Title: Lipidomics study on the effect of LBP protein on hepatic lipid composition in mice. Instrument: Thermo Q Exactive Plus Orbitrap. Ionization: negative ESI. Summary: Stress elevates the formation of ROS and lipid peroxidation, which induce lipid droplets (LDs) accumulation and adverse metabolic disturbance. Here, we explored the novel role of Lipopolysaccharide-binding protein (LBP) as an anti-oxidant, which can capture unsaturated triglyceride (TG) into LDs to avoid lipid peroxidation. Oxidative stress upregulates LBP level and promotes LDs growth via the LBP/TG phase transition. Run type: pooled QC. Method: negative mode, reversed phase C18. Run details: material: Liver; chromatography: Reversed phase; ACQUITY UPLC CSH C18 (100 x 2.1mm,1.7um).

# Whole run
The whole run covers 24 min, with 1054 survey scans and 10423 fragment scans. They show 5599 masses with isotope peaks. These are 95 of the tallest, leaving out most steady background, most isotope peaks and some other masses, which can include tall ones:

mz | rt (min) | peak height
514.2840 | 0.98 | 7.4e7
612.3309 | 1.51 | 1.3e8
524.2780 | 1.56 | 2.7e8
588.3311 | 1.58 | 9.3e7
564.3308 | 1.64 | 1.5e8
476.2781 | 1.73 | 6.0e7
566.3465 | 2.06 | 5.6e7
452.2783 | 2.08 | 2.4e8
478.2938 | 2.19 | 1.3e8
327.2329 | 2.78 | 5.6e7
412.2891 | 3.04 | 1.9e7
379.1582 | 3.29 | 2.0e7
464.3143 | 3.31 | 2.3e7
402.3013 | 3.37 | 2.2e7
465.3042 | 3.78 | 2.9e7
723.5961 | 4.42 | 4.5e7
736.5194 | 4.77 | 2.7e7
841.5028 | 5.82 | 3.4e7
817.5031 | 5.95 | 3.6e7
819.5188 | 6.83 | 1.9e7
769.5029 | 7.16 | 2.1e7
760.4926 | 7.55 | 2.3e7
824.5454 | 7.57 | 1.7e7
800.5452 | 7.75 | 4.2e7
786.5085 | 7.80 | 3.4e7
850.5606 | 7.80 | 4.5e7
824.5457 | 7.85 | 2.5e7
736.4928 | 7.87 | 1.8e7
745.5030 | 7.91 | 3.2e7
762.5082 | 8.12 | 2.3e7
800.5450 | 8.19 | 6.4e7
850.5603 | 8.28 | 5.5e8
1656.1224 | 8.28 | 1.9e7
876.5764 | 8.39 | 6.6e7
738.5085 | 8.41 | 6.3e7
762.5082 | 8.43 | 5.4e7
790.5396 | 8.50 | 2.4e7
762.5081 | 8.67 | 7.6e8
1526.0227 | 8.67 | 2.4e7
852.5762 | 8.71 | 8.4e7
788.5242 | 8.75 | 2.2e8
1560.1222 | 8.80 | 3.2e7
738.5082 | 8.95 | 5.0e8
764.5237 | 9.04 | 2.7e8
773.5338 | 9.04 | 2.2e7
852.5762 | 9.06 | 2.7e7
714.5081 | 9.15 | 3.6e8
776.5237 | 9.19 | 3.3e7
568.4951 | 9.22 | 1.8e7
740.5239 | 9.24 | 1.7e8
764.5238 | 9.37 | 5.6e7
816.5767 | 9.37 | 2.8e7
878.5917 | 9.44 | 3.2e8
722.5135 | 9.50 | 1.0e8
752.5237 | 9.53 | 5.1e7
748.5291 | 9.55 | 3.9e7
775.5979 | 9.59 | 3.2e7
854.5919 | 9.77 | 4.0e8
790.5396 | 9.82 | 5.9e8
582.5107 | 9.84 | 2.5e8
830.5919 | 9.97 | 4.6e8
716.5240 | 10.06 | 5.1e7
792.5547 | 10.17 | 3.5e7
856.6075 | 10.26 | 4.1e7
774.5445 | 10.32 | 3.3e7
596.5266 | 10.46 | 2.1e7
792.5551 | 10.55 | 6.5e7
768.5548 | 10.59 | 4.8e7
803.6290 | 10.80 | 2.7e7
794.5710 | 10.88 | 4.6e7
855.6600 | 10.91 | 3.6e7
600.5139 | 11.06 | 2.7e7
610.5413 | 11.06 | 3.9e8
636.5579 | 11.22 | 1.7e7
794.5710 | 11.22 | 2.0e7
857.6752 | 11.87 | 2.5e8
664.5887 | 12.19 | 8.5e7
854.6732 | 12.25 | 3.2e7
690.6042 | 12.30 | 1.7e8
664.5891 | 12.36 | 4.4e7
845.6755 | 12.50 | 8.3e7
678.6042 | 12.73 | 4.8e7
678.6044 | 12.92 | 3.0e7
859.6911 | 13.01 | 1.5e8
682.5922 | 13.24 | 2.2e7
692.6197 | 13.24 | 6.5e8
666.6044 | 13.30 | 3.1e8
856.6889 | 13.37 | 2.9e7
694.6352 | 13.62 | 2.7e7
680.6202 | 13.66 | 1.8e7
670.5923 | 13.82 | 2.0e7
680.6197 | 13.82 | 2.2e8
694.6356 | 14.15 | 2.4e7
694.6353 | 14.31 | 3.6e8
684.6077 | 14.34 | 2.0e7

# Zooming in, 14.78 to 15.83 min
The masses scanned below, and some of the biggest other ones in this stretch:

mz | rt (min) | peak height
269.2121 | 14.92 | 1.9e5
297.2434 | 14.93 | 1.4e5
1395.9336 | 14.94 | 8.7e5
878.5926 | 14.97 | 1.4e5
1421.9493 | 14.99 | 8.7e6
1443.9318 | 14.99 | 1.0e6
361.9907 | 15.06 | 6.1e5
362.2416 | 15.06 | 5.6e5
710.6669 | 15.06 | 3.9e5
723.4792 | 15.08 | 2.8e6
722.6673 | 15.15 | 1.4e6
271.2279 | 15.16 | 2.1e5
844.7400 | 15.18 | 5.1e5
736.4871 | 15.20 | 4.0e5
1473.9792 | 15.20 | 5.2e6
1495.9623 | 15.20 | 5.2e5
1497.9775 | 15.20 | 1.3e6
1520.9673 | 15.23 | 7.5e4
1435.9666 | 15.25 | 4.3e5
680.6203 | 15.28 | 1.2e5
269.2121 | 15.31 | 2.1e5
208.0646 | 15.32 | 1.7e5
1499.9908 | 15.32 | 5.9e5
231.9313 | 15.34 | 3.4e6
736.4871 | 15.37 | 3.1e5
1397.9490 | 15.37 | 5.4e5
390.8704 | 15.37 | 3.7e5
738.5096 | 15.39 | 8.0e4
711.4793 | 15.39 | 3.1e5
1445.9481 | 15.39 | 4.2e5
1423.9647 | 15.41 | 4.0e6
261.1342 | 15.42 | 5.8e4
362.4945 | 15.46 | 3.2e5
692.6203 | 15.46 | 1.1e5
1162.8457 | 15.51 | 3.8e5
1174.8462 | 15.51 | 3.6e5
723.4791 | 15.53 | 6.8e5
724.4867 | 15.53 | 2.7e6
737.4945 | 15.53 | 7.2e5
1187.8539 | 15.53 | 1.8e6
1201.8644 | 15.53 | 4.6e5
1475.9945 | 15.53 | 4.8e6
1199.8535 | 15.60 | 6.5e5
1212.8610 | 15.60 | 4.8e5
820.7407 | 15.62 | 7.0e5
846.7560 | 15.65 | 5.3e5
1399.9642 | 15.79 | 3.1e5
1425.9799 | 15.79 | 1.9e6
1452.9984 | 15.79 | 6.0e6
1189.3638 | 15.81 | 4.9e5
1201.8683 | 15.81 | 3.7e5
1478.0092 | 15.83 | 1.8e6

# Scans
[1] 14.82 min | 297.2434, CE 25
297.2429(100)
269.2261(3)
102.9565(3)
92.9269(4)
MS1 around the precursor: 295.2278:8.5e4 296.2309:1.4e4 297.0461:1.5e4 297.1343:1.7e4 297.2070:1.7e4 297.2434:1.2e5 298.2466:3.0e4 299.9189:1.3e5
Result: Ion formula probably C18H33O3-. A better scan would help confirm this.

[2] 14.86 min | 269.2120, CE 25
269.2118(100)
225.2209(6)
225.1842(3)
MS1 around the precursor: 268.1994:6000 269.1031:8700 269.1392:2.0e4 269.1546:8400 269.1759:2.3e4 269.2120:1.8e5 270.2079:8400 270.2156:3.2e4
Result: Ion formula C16H29O3-; adduct and structure open. A better scan would help confirm this.

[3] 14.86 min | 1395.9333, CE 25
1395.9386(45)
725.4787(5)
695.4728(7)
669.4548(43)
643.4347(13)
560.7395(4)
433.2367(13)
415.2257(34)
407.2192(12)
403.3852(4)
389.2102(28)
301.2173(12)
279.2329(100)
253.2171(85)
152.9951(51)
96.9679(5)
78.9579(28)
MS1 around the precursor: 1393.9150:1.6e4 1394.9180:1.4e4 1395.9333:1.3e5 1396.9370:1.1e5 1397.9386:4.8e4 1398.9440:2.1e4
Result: Ion formula probably C77H137O17P2-.
Peaks: 152.9951 C3H6O5P-; 253.2171 C16H29O2-; 279.2329 C18H31O2-; 301.2173 C20H29O2-; 389.2102 C19H34O6P-; 407.2192 C19H36O7P-; 415.2257 C21H36O6P-; 433.2367 C21H38O7P-; 1395.9386 C77H137O17P2- precursor

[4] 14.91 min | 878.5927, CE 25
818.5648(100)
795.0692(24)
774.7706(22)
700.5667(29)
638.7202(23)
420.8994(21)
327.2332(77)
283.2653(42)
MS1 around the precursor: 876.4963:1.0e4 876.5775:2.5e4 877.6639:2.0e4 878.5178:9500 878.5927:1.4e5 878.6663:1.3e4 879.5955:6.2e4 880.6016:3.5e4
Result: Ion formula C49H85NO10P-; adduct and structure open. A better scan would help confirm this.

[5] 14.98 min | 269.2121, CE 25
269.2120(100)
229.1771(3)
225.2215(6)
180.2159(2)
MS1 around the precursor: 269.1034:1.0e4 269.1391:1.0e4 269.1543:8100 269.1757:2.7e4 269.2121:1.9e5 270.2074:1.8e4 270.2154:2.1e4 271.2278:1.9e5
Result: Ion formula C16H29O3-; adduct and structure open.
Peaks: 225.2215 C15H29O- loss of CO2; 269.2120 C16H29O3- precursor

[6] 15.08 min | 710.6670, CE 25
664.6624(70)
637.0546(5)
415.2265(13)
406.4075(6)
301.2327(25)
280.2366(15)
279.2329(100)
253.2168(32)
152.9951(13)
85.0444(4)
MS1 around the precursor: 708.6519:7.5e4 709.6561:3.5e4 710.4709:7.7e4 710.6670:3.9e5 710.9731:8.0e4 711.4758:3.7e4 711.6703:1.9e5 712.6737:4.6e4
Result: Ion formula C44H88NO5-; adduct and structure open. Likely class: Sphingolipids.
Peaks: 253.2168 C16H29O2-; 279.2329 C18H31O2-; 664.6624 C43H86NO3- loss of CH2O2

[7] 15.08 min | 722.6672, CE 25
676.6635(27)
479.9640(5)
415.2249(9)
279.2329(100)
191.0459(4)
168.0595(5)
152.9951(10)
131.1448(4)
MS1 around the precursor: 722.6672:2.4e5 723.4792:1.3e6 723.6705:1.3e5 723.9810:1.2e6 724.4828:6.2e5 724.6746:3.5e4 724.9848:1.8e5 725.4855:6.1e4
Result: Ion formula C45H88NO5-; adduct and structure open. Likely class: Sphingolipids. A better scan would help confirm this.
Peaks: 131.1448 C8H19O-; 279.2329 C18H31O2-

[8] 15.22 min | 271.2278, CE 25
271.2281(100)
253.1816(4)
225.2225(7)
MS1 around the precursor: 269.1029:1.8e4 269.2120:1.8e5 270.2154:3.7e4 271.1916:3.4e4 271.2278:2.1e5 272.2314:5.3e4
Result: Ion formula C16H31O3-; adduct and structure open. Likely class: Fatty Acyls.
Peaks: 225.2225 C15H29O- loss of CH2O2; 271.2281 C16H31O3- precursor

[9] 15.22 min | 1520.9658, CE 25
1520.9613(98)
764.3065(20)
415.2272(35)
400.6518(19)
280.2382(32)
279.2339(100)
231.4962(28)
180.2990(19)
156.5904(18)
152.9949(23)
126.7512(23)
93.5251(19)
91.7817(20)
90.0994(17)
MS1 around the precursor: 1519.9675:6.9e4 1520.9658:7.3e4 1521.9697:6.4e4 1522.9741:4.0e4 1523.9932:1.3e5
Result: Ion formula probably C87H141O17P2-. The selected precursor is its M+1 isotope peak.

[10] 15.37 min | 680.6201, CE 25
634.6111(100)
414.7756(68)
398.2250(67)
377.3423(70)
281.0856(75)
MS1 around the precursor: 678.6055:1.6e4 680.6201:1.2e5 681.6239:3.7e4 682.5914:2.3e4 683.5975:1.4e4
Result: Ion formula C42H82NO5-; adduct and structure open.

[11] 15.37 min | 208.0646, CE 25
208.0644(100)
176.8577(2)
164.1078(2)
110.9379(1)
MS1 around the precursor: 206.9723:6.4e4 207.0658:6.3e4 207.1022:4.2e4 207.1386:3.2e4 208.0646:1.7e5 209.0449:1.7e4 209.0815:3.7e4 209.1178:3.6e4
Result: Ion formula probably C7H14NO4S-. A better scan would help confirm this.

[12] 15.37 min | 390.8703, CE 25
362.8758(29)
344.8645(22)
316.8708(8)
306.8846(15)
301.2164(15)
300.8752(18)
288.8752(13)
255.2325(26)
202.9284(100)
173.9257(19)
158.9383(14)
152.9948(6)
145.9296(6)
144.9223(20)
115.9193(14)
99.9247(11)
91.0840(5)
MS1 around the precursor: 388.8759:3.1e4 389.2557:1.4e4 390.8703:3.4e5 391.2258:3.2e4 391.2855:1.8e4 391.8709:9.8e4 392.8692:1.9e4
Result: Likely inorganic or metal-containing ion.

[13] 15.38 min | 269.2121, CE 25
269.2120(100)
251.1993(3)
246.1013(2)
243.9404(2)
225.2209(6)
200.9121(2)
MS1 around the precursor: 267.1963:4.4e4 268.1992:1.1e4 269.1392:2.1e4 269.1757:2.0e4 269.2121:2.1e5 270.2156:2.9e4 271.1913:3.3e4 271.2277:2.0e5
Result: Ion formula C16H29O3-; adduct and structure open. A better scan would help confirm this.

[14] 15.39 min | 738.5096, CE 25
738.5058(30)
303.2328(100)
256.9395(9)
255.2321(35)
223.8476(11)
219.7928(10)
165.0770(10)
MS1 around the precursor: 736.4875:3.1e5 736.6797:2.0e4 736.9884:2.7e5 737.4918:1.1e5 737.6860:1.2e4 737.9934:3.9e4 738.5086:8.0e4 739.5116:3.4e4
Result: Ion C41H73NO8P-, likely [M-H]- of C41H74NO8P; structure open. Likely class: Glycerophospholipids. A better scan would help confirm this.
Peaks: 165.0770 C6H13O5-; 255.2321 C16H31O2-; 303.2328 C20H31O2-; 738.5058 C41H73NO8P- precursor

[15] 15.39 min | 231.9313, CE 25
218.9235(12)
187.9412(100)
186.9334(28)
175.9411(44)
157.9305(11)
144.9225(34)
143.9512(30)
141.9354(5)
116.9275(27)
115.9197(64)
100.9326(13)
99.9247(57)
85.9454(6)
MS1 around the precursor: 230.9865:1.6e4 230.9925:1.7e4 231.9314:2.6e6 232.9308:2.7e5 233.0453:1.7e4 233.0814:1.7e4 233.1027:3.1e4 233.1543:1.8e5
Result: Likely inorganic or metal-containing ion.

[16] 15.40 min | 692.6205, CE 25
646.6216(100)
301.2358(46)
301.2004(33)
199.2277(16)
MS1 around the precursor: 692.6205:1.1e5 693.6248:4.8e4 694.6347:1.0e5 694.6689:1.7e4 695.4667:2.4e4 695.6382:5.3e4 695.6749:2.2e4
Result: Ion formula probably C43H82NO5-. A better scan would help confirm this.

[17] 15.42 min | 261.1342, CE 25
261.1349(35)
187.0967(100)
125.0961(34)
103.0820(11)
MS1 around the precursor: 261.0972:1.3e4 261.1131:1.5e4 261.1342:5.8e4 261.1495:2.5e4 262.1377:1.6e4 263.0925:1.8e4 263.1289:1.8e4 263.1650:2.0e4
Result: Ion formula probably C12H21O6-.
Peaks: 125.0961 C8H13O-; 187.0967 C9H15O4- loss of C3H6O2; 261.1349 C12H21O6- precursor

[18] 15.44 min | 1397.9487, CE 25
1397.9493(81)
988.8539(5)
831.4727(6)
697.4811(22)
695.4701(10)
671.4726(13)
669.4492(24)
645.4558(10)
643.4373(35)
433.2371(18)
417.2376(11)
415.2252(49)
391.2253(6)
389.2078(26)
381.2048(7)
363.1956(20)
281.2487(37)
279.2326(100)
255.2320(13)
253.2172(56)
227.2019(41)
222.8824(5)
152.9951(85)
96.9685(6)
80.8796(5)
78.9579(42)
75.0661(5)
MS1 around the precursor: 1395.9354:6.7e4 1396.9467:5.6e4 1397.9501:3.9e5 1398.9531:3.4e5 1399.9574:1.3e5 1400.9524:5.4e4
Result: A weak lead: CL 68:5, C77H140O17P2, [M-H]-.
Peaks: 152.9951 C3H6O5P-; 227.2019 C14H27O2-; 253.2172 C16H29O2-; 255.2320 C16H31O2-; 279.2326 C18H31O2-; 281.2487 C18H33O2-; 363.1956 C24H27O3-; 381.2048 C17H34O7P-; 391.2253 C19H36O6P-; 415.2252 C21H36O6P-; 433.2371 C28H33O4-; 1397.9493 C77H139O17P2- precursor

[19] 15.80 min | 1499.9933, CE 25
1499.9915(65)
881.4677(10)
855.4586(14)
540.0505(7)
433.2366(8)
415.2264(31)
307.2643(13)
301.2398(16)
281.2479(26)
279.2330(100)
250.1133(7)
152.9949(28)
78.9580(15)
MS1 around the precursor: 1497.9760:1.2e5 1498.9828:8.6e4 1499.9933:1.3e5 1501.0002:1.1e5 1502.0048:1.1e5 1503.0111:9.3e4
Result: Ion formula probably C85H145O17P2-. A better scan would help confirm this.
Peaks: 78.9580 O3P-; 152.9949 C3H6O5P-; 279.2330 C18H31O2-; 281.2479 C18H33O2-; 307.2643 C20H35O2-; 415.2264 C28H31O3-; 433.2366 C21H38O7P-; 1499.9915 C85H145O17P2- precursor

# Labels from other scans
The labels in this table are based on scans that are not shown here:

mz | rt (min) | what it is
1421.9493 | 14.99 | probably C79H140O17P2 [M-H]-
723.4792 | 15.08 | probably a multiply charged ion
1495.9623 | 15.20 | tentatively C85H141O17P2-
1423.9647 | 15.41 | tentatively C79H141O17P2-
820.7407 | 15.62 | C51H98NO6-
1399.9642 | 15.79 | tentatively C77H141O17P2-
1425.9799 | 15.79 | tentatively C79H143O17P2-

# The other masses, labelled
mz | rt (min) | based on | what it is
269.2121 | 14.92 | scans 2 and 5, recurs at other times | probably C16H29O3- (perhaps background, or a peak's tail)
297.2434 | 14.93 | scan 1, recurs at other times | tentatively C18H33O3- (perhaps background, or a peak's tail)
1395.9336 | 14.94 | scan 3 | tentatively C77H137O17P2-
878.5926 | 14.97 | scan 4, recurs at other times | probably C49H85NO10P- (perhaps background, or a peak's tail)
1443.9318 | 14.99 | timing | probably [M+Na-2H]- of the molecule that gives 1421.9493 (C79H140O17P2)
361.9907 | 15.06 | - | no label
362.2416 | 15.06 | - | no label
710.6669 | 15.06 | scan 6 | C44H88NO5-
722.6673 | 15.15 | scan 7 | probably C45H88NO5-
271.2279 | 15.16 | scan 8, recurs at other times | C16H31O3- (perhaps background, or a peak's tail)
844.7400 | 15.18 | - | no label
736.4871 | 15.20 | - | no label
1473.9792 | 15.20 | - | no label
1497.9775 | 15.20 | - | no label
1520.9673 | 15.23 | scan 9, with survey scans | probably an isotope peak of 1519.9634
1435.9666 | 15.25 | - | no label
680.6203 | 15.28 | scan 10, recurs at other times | probably C42H82NO5- (perhaps background, or a peak's tail)
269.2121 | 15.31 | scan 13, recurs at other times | probably C16H29O3- (perhaps background, or a peak's tail)
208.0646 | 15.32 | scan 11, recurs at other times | tentatively C7H14NO4S- (perhaps background, or a peak's tail)
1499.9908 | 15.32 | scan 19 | tentatively C85H145O17P2-
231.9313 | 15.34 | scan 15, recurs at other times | probably an inorganic or metal-containing ion (perhaps background, or a peak's tail)
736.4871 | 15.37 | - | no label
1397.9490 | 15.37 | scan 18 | tentatively CL 68:5, C77H140O17P2 [M-H]-
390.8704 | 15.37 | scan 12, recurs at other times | probably an inorganic or metal-containing ion (perhaps background, or a peak's tail)
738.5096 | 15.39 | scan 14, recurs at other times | probably C41H74NO8P [M-H]- (perhaps background, or a peak's tail)
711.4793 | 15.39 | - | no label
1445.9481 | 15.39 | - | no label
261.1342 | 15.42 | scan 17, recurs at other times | tentatively C12H21O6- (perhaps background, or a peak's tail)
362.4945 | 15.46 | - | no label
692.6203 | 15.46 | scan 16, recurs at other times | tentatively C43H82NO5- (perhaps background, or a peak's tail)
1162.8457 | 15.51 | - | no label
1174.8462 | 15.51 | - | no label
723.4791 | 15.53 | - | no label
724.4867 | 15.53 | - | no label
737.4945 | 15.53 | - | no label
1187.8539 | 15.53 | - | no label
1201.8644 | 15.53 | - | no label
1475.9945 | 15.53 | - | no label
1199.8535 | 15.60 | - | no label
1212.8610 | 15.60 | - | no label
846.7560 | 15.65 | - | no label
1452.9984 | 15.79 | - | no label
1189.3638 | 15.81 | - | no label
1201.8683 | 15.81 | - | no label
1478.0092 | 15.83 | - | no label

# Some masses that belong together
- At 14.99 min, 2 masses probably come from one molecule, C79H140O17P2: 1421.9493 [M-H]- and 1443.9318 [M+Na-2H]-.